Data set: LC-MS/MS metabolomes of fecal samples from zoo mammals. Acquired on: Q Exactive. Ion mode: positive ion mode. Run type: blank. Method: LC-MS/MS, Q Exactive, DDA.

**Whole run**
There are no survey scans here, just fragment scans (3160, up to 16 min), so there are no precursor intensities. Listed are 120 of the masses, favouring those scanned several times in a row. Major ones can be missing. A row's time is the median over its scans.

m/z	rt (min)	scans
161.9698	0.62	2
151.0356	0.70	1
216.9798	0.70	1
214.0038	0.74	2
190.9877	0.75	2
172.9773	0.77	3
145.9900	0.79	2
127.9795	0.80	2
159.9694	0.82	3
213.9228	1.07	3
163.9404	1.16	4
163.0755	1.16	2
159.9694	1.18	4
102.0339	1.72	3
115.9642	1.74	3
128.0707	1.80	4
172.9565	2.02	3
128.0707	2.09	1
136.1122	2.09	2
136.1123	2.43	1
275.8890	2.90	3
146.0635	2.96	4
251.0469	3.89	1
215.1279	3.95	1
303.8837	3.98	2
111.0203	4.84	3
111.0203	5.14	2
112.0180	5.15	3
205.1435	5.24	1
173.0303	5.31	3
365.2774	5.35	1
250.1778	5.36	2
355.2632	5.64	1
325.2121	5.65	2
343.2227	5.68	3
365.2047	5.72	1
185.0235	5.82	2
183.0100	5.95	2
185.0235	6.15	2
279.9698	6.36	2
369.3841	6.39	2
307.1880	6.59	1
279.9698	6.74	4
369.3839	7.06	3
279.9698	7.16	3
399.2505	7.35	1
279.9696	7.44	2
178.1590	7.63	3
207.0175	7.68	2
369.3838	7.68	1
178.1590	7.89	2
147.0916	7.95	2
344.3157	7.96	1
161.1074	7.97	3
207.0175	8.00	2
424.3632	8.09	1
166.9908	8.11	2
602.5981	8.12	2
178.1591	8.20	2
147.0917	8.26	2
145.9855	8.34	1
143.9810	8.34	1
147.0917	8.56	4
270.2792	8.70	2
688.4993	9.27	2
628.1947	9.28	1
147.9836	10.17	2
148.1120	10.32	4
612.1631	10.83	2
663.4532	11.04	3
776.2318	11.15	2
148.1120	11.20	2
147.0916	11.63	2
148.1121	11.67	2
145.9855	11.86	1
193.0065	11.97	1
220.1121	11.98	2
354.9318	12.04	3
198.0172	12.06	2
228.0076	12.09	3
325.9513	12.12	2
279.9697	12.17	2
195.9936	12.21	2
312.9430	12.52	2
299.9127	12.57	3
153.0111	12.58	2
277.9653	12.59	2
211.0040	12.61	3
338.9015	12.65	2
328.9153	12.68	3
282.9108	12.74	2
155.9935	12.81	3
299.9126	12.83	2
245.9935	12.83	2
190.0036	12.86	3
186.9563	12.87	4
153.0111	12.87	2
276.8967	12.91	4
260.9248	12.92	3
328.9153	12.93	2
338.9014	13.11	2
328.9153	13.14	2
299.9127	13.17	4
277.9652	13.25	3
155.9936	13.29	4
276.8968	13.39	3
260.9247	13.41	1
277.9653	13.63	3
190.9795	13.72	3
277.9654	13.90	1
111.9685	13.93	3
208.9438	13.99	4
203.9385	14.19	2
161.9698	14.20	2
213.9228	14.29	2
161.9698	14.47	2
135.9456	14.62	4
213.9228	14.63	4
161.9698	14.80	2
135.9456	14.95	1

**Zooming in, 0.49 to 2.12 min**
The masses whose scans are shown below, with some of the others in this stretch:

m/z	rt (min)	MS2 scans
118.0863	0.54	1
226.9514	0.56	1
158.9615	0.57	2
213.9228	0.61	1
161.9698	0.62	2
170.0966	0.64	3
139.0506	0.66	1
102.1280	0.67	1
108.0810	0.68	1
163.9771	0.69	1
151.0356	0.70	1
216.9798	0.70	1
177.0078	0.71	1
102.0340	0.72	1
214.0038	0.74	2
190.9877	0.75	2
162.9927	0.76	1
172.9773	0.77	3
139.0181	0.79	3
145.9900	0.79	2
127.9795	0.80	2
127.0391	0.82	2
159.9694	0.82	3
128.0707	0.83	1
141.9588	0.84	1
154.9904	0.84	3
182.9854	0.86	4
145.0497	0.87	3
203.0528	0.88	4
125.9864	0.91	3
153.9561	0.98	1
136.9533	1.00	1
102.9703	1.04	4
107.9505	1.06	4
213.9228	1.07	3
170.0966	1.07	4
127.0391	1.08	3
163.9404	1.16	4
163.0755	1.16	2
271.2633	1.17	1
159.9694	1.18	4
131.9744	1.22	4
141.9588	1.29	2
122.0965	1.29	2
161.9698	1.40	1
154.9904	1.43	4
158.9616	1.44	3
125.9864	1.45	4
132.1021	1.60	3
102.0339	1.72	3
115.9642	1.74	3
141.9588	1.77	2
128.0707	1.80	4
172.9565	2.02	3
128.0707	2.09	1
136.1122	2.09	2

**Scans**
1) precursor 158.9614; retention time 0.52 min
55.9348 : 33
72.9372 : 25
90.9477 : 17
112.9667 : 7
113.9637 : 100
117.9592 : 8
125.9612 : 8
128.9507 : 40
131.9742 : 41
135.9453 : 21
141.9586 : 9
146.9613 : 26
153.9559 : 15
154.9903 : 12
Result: Likely salt cluster ion.

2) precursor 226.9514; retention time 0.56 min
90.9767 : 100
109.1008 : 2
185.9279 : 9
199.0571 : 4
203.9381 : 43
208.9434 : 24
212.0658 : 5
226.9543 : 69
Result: Likely salt cluster ion.

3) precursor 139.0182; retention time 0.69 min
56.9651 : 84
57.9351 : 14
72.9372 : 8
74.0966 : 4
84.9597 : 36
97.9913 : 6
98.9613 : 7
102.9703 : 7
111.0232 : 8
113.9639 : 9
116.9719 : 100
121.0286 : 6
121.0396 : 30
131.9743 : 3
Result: Likely inorganic or metal-containing ion.

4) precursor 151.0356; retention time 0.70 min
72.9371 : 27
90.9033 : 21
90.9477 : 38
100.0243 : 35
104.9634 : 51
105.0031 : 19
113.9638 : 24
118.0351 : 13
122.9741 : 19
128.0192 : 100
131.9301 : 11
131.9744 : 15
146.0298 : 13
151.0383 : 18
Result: Likely magnesium adduct ion: MgC5H7N2O2+. This scan alone may not settle the call.

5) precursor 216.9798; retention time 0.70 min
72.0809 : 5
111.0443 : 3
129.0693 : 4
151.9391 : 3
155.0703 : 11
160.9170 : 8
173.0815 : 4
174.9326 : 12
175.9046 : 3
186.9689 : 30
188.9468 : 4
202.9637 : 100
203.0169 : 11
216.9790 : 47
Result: Likely inorganic or metal-containing ion.

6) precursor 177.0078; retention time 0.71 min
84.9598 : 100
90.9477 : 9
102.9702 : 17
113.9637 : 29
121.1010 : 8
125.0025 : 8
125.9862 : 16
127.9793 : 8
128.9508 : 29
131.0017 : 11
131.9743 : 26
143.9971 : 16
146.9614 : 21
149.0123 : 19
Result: Likely inorganic or metal-containing ion.

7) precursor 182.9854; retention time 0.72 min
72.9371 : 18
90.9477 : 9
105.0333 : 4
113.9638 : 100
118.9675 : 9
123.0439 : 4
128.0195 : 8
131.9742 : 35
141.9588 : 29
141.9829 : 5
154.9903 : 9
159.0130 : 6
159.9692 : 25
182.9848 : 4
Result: Likely inorganic or metal-containing ion.

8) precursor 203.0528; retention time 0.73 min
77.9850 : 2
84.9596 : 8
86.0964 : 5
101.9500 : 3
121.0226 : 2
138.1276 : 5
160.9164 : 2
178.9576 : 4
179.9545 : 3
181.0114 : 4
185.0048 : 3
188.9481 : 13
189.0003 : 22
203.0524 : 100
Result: No confident formula. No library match.

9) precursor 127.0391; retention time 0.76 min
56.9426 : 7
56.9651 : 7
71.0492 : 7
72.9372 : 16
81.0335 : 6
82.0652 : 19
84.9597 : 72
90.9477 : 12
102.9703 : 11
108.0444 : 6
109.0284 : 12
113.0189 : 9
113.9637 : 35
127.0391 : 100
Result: Tentative composition C6H7O3+. This scan alone may not settle the call. Much of the strong signal is not assigned to this ion.

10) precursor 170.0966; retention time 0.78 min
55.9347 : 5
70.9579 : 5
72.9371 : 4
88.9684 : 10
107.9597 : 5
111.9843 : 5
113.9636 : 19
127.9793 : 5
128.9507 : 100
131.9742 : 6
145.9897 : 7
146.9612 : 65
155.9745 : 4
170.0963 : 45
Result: Tentative composition C12H12N+. Much of the strong signal is not assigned to this ion.

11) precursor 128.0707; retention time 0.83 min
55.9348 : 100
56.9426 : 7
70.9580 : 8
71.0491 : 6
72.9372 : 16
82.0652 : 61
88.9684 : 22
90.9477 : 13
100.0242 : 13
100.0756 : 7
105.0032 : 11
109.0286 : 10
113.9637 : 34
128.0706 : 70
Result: The ion is C6H10NO2+.

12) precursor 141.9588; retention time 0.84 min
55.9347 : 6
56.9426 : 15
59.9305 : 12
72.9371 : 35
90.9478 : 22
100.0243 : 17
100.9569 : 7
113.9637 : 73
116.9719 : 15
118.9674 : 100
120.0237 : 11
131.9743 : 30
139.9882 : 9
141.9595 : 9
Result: Likely inorganic or metal-containing ion.

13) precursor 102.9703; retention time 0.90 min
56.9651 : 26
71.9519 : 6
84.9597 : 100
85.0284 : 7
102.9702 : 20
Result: Precursor loses H2O to 84.9597, CH2O2 to 56.9651. No confident formula. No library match.

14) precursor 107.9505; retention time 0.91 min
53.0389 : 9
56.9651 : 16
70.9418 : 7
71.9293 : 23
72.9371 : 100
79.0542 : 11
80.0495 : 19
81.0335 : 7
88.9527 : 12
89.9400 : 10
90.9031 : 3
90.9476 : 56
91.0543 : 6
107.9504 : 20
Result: Likely inorganic or metal-containing ion.

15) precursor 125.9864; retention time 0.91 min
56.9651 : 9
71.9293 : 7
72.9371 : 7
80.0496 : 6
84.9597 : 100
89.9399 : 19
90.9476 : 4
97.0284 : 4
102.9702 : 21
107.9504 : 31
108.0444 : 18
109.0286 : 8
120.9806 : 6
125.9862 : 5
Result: Likely inorganic or metal-containing ion.

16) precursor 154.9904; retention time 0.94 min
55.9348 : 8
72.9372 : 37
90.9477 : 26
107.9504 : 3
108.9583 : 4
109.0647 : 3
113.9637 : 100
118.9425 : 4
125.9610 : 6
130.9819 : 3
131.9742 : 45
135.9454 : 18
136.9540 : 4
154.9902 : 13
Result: Likely inorganic or metal-containing ion.

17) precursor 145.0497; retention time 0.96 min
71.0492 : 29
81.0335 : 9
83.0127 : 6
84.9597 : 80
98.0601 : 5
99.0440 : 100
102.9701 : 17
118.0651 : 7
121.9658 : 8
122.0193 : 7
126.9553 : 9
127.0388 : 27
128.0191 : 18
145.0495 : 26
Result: Tentative composition C6H9O4+.
Annotated peaks: 71.0492 = C4H7O+; 81.0335 = C5H5O+; 83.0127 = C4H3O2+; 99.0440 = C5H7O2+; 127.0388 = C6H7O3+; 145.0495 = precursor

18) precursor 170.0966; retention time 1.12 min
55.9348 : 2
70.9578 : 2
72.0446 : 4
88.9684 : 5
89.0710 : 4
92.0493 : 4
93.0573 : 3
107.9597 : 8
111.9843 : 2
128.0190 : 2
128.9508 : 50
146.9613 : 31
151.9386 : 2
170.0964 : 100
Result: Tentative composition C12H12N+.

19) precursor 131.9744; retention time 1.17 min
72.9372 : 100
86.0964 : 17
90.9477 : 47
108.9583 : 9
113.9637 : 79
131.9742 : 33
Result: Likely inorganic or metal-containing ion.

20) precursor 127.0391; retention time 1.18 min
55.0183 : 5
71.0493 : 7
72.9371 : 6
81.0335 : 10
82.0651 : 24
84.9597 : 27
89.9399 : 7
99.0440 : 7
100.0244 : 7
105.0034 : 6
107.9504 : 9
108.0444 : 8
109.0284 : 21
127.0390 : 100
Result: Tentative composition C6H7O3+.

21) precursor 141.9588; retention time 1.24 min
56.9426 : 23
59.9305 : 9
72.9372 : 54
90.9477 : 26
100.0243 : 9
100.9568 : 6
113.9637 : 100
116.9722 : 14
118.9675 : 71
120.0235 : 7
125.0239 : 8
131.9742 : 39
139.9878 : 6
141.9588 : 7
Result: Likely inorganic or metal-containing ion.

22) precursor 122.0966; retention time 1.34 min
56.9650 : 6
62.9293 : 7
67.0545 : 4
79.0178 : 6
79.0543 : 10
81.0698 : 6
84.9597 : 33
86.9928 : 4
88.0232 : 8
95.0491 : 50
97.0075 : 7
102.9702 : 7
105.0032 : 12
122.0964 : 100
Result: Tentative composition C8H12N+. This spectrum alone may not be enough to confirm it.

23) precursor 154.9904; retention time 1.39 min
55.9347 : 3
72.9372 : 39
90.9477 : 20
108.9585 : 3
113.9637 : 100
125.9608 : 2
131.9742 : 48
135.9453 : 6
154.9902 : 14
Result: Likely inorganic or metal-containing ion.

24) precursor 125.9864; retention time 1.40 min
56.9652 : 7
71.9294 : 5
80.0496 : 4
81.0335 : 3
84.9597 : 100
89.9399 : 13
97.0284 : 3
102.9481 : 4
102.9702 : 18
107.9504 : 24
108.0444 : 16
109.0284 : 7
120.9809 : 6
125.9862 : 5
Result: Likely inorganic or metal-containing ion.

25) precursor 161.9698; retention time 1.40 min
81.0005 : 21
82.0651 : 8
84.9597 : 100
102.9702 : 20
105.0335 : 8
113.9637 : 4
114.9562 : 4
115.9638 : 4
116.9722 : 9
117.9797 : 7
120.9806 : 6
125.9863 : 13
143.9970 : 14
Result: Likely inorganic or metal-containing ion.

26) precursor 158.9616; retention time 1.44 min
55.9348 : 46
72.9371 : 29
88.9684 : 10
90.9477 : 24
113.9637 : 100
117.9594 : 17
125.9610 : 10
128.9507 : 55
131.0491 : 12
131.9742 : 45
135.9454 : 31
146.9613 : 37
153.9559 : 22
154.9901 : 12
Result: Likely salt cluster ion.

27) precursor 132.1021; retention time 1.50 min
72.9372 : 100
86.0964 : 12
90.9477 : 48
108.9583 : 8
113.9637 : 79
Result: C6H14NO2+; most likely C6H13NO2 as [M+H]+. No structure assigned. Much of the strong signal is not assigned to this ion.

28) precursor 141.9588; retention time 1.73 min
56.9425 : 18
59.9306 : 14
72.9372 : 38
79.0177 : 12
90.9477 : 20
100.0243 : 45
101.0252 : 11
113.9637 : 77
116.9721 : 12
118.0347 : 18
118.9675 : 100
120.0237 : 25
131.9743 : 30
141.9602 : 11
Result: Likely inorganic or metal-containing ion.

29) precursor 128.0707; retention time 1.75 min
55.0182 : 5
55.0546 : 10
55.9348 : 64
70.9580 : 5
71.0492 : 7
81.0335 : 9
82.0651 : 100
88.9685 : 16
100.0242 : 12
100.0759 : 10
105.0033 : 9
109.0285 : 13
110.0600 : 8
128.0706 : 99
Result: The ion is C6H10NO2+.
Annotated peaks: 55.0182 = C3H3O+; 55.0546 = C4H7+; 71.0492 = C4H7O+; 81.0335 = C5H5O+; 82.0651 = C5H8N+; 100.0759 = C5H10NO+; 110.0600 = C6H8NO+; 128.0706 = precursor

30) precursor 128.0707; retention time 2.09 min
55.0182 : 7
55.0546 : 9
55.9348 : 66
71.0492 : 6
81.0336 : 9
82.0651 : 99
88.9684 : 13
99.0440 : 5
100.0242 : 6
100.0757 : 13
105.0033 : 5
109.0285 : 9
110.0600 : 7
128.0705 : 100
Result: The ion is C6H10NO2+.
Annotated peaks: 55.0182 = C3H3O+; 55.0546 = C4H7+; 71.0492 = C4H7O+; 81.0336 = C5H5O+; 82.0651 = C5H8N+; 99.0440 = C5H7O2+; 100.0757 = C5H10NO+; 110.0600 = C6H8NO+; 128.0705 = precursor

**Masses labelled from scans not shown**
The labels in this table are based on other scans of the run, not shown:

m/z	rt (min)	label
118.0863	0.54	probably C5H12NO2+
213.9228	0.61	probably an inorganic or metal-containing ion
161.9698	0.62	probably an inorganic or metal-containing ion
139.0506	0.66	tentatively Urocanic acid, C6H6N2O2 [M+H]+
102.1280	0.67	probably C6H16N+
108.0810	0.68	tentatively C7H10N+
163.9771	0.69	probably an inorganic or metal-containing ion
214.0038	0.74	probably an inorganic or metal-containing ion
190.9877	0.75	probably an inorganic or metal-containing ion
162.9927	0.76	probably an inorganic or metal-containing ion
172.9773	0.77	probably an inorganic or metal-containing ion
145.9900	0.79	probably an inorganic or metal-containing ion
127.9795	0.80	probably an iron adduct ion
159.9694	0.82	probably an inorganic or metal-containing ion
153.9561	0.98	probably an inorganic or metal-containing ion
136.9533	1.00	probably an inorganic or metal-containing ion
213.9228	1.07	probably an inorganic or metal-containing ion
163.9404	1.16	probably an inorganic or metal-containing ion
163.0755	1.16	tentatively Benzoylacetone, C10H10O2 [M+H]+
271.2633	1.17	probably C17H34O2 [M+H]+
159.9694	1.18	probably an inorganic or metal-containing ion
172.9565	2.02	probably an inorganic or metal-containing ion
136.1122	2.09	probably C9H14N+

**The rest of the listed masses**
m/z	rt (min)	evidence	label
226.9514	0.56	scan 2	probably a salt cluster ion
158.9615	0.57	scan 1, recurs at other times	probably a salt cluster ion (perhaps background, or a peak's tail)
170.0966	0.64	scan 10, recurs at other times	tentatively C12H12N+ (the spectrum may be mixed) (perhaps background, or a peak's tail)
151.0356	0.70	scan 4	probably a magnesium adduct ion
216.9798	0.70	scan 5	probably an inorganic or metal-containing ion
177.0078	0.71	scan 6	probably an inorganic or metal-containing ion
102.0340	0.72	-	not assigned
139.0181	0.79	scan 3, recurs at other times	probably an inorganic or metal-containing ion (perhaps background, or a peak's tail)
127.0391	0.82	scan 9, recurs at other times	tentatively C6H7O3+ (the spectrum may be mixed) (perhaps background, or a peak's tail)
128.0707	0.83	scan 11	probably C6H10NO2+
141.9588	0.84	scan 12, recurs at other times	probably an inorganic or metal-containing ion (perhaps background, or a peak's tail)
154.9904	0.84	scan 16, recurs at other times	probably an inorganic or metal-containing ion (perhaps background, or a peak's tail)
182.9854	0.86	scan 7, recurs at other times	probably an inorganic or metal-containing ion (perhaps background, or a peak's tail)
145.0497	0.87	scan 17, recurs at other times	tentatively C6H9O4+ (perhaps background, or a peak's tail)
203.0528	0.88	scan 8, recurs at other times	not assigned (perhaps background, or a peak's tail)
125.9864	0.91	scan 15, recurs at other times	probably an inorganic or metal-containing ion (perhaps background, or a peak's tail)
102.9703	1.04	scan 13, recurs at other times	not assigned (perhaps background, or a peak's tail)
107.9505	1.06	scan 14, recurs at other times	probably an inorganic or metal-containing ion (perhaps background, or a peak's tail)
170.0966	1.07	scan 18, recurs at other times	tentatively C12H12N+ (perhaps background, or a peak's tail)
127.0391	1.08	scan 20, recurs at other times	tentatively C6H7O3+ (perhaps background, or a peak's tail)
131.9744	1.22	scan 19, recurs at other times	probably an inorganic or metal-containing ion (perhaps background, or a peak's tail)
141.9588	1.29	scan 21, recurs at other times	probably an inorganic or metal-containing ion (perhaps background, or a peak's tail)
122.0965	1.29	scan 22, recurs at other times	tentatively C8H12N+ (perhaps background, or a peak's tail)
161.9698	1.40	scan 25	probably an inorganic or metal-containing ion
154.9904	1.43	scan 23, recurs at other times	probably an inorganic or metal-containing ion (perhaps background, or a peak's tail)
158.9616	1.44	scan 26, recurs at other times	probably a salt cluster ion (perhaps background, or a peak's tail)
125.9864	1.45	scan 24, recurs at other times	probably an inorganic or metal-containing ion (perhaps background, or a peak's tail)
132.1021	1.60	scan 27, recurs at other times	probably C6H13NO2 [M+H]+ (the spectrum may be mixed) (perhaps background, or a peak's tail)
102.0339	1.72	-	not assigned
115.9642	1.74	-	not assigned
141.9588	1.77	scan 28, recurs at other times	probably an inorganic or metal-containing ion (perhaps background, or a peak's tail)
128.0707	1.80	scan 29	C6H10NO2+
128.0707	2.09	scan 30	C6H10NO2+